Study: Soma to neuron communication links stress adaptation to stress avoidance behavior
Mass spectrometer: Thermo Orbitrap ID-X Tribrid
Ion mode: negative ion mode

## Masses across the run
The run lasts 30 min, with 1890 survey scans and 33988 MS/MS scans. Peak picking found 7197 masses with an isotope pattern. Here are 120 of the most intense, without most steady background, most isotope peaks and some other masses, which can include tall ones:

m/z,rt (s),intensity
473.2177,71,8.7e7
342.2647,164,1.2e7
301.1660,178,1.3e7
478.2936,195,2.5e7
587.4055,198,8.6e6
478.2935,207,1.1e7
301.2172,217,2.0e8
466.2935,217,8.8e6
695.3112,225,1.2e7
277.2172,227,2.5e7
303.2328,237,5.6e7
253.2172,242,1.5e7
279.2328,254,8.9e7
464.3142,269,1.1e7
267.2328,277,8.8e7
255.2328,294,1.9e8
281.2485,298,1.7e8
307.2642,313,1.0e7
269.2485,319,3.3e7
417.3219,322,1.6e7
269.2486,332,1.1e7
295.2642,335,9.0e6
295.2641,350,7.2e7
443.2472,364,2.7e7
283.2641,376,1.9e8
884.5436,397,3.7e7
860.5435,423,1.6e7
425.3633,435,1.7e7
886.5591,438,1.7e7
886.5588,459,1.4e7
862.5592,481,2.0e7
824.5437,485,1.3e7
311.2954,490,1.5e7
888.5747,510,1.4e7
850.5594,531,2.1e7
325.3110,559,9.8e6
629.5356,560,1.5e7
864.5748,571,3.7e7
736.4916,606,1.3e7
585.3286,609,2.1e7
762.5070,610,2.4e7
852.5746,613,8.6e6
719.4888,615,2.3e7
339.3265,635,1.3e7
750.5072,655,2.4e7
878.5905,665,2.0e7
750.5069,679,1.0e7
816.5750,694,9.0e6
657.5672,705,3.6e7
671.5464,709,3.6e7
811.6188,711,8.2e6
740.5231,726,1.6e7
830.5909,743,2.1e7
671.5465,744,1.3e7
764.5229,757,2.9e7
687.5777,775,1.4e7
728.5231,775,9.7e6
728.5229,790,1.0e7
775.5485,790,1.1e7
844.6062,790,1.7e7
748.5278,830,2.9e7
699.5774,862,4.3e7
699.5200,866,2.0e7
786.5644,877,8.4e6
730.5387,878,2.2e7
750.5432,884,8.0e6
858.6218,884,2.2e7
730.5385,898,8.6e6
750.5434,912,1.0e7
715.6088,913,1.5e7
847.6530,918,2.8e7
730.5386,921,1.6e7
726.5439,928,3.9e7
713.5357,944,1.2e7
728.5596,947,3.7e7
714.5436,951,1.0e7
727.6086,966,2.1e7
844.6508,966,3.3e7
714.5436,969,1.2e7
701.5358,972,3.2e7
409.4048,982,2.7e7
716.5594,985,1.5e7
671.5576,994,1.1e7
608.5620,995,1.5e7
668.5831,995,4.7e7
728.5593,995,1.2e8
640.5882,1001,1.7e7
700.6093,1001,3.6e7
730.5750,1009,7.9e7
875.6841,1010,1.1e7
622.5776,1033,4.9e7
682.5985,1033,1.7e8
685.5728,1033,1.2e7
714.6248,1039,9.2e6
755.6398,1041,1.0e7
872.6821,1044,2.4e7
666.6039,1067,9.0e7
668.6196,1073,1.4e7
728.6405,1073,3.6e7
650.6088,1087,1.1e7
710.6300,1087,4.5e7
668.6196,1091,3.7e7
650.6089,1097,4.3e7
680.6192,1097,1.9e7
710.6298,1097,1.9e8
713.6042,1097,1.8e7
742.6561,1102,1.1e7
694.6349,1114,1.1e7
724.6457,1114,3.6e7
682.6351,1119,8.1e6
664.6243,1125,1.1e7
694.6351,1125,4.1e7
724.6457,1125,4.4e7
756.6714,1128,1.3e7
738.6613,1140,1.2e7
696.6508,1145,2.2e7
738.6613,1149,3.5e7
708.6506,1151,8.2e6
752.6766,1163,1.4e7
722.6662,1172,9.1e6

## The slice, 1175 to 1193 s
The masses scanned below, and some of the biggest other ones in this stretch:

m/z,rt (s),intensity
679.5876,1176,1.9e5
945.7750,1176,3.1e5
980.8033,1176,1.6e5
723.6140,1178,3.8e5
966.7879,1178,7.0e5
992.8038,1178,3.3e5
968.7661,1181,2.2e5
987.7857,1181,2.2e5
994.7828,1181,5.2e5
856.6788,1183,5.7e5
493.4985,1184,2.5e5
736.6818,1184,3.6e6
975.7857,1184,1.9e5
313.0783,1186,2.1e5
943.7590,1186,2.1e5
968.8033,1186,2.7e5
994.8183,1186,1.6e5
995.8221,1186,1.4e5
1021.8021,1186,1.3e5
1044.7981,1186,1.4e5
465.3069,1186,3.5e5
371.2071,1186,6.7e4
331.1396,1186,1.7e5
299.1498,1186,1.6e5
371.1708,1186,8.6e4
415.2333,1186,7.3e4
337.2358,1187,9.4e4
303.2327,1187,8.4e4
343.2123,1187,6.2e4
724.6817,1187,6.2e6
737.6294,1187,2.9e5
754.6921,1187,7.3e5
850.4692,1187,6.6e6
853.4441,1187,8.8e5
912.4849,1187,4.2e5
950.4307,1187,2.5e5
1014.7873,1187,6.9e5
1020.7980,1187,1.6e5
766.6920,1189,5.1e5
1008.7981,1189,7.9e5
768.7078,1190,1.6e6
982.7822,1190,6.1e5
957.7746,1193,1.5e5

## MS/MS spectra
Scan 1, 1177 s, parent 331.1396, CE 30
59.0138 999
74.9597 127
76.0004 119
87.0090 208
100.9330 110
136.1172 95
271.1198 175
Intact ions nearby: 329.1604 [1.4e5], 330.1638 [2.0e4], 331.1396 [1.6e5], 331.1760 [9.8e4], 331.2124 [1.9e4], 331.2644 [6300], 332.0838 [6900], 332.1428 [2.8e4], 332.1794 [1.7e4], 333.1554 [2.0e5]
Ion formula C15H23O8-; adduct and structure open. Confidence 0.99.
Peaks: 87.0090 C3H3O3- | 59.0138 C2H3O2-

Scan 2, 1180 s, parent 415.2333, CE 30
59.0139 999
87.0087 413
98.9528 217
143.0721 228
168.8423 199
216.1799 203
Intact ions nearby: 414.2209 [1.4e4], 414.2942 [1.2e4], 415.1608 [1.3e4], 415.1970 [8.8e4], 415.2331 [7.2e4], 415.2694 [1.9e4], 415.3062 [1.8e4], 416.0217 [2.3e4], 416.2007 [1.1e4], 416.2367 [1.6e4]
Ion formula C21H35O8-; adduct and structure open. Confidence 0.98.
Peaks: 143.0721 C7H11O3- | 87.0087 C3H3O3- | 59.0139 C2H3O2-

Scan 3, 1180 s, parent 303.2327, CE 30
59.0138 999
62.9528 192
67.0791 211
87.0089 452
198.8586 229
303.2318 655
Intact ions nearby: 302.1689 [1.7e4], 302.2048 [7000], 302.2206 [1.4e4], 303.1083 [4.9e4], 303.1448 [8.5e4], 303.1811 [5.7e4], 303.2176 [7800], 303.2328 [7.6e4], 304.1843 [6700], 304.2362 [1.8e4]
Best ion formula, uncertain: C20H31O2-. The spectrum may be mixed.

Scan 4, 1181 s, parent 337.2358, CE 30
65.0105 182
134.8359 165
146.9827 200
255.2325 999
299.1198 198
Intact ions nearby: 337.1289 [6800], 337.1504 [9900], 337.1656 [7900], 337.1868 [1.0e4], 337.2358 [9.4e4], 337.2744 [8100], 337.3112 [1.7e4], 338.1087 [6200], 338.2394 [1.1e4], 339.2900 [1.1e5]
Best ion formula, uncertain: C18H34NaO4-. This ion alone may not settle the call. Confidence 0.69.
Peaks: 255.2325 C16H31O2- (loss of C2H3NaO2)

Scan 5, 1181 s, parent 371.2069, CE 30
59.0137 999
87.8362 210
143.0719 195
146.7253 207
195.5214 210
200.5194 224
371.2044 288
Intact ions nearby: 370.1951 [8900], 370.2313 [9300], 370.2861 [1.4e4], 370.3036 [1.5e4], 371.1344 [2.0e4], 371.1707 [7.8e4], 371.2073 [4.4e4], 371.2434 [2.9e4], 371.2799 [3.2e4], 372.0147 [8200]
Ion formula C19H31O7-; adduct and structure open. Confidence 0.97. The spectrum may be mixed.
Peaks: 371.2044 C19H31O7- (precursor) | 143.0719 C7H11O3- | 59.0137 C2H3O2-

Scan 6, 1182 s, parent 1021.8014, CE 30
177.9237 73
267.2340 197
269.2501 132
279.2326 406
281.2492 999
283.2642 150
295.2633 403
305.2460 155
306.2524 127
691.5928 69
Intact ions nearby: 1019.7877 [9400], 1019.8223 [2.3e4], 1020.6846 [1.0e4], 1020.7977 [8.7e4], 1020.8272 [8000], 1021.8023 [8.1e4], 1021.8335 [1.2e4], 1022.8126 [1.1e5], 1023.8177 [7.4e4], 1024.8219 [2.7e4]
Likely formula C60H112NO9P ([M-H]-, ion C60H111NO9P-). The selected precursor is its M+1 isotope peak. Confidence 0.72.

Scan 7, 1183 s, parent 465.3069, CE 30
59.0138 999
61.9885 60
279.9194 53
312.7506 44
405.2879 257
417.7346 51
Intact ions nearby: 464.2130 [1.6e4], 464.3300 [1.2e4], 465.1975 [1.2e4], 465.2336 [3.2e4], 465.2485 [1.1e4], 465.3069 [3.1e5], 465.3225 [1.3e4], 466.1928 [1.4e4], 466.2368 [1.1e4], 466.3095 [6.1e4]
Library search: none. Formula candidates: C24H41N4O5-, score 0.15.

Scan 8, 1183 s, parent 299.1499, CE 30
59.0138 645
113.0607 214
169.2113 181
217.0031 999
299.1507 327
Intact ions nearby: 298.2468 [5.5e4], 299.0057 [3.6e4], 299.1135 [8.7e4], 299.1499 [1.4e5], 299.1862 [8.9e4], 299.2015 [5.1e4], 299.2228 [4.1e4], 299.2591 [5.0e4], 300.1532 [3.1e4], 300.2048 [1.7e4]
Best ion formula, uncertain: C15H23O6-. This scan alone may not settle the call. The spectrum may be mixed.

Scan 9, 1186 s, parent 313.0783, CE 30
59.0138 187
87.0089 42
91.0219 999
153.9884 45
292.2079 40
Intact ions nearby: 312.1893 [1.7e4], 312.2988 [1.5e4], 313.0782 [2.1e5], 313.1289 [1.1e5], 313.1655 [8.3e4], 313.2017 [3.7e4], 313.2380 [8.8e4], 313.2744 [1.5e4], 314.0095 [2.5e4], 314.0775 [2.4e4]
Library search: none. Formula candidates: C11H21O6S2-, score 0.75. If right, neutral C11H22O6S2, [M-H]-. Assuming C11H21O6S2-: fragment formulas: 91.0219 C3H7OS-, 87.0089 C3H3O3-, 59.0138 C2H3O2-. The spectrum may be mixed.

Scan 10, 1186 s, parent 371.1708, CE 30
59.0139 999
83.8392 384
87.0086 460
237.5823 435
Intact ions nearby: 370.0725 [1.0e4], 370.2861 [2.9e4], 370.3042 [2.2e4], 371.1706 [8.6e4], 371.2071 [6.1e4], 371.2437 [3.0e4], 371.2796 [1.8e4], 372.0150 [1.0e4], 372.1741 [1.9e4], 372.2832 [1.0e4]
Ion formula C18H27O8-; adduct and structure open. Confidence 0.99. The spectrum may be mixed.
Peaks: 87.0086 C3H3O3- | 59.0139 C2H3O2-

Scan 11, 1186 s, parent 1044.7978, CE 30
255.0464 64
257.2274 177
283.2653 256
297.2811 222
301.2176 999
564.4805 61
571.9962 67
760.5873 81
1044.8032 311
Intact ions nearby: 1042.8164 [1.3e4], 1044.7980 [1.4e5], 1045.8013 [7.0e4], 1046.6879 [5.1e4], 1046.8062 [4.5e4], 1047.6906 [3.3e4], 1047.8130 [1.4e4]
Likely formula C62H112NO9P ([M-H]-, ion C62H111NO9P-). Confidence 0.75.
Structure candidates for C62H112NO9P [M-H]-, most likely first: CCC=CCC=CCC=CCC=CCC=CCCCC(=O)OCC(COP(=O)(O)OCCNC(=O)CCCCCCCCCCCCCCCCC)OC(=O)CCCCCCCCCCCCCCCCCC (0.13) | CCC=CCC=CCC=CCC=CCC=CCCCC(=O)OC(COC(=O)CCCCCCCCCCCCCCCCCC)COP(=O)(O)OCCNC(=O)CCCCCCCCCCCCCCCCC (0.12) | other (0.75)
Peaks: 1044.8032 C62H111NO9P- (precursor) | 760.5873 C42H83NO8P- | 301.2176 C20H29O2- | 257.2274 C19H29-

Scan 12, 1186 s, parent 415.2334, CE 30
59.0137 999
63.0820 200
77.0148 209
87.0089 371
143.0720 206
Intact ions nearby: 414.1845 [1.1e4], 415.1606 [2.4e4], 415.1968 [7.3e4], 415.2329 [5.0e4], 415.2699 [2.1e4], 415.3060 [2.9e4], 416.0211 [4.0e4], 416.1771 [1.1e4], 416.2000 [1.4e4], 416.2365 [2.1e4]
Best ion formula, uncertain: C21H35O8-. Confidence 0.59. The spectrum may be mixed.
Peaks: 143.0720 C7H11O3- | 87.0089 C3H3O3- | 59.0137 C2H3O2-

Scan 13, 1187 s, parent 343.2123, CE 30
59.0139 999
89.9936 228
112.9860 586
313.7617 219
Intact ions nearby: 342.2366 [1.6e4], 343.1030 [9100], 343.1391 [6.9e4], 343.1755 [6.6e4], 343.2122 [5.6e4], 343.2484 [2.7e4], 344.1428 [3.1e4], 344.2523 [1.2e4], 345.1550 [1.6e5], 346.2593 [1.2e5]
Best ion formula, uncertain: C18H31O6-. Much of the strong signal is not assigned to this ion. The spectrum may be mixed.

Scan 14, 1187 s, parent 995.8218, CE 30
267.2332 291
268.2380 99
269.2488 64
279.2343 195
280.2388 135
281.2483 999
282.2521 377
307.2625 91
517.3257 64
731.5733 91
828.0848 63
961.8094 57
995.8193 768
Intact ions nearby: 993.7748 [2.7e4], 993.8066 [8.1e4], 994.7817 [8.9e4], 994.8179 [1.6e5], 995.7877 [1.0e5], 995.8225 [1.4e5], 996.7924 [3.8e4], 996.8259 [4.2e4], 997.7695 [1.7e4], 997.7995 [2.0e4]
[M-H]- of C59H114NO8P; a weak lead is CCCCCC=CCC=CCCCCCCCC(=O)OC(COCCCCCCCCCCCCCCCCCCCC)COP(=O)(O)OCCNC(=O)CCCCCCCCCCCCCCC or something close to it. Confidence 0.52. Likely class: Glycerophospholipids. The selected precursor is its M+1 isotope peak.

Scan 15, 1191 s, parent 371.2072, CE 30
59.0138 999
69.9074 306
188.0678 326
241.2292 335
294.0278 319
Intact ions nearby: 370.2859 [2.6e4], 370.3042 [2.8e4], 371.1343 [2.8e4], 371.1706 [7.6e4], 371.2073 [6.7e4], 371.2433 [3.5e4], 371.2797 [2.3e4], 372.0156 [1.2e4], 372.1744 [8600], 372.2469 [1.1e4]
Best ion formula, uncertain: C19H31O7-. The spectrum may be mixed.

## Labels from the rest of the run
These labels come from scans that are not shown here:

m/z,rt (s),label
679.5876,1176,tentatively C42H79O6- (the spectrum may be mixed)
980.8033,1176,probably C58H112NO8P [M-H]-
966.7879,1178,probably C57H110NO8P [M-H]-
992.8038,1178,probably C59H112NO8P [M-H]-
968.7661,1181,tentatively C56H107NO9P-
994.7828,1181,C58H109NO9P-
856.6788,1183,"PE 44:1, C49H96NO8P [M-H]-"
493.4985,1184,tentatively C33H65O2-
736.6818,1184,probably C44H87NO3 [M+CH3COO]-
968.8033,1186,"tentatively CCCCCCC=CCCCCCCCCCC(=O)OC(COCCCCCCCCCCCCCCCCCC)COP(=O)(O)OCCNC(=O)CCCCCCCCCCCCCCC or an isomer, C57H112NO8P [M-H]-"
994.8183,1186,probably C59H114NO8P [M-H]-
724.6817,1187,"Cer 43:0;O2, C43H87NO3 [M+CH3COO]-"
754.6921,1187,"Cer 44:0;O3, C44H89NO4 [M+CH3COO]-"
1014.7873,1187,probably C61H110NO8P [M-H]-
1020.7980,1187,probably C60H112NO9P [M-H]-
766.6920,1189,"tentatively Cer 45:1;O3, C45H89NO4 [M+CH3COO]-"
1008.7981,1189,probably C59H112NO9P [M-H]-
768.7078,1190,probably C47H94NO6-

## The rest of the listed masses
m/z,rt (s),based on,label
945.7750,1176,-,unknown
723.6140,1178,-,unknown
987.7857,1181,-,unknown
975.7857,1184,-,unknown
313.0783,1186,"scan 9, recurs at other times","unknown (perhaps background, or a peak's tail)"
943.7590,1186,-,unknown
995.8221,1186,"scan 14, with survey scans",probably an isotope peak of 994.8183
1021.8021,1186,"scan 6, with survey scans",probably an isotope peak of 1020.7980
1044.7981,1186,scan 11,probably C62H112NO9P [M-H]-
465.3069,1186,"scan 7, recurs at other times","unknown (perhaps background, or a peak's tail)"
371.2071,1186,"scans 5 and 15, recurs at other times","C19H31O7- (the spectrum may be mixed) (perhaps background, or a peak's tail)"
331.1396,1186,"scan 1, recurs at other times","C15H23O8- (perhaps background, or a peak's tail)"
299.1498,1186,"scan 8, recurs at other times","tentatively C15H23O6- (the spectrum may be mixed) (perhaps background, or a peak's tail)"
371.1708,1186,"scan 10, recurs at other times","C18H27O8- (the spectrum may be mixed) (perhaps background, or a peak's tail)"
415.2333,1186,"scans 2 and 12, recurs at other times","C21H35O8- (perhaps background, or a peak's tail)"
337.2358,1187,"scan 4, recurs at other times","tentatively C18H34NaO4- (perhaps background, or a peak's tail)"
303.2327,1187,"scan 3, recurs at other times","tentatively C20H31O2- (the spectrum may be mixed) (perhaps background, or a peak's tail)"
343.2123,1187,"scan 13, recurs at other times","tentatively C18H31O6- (the spectrum may be mixed) (perhaps background, or a peak's tail)"
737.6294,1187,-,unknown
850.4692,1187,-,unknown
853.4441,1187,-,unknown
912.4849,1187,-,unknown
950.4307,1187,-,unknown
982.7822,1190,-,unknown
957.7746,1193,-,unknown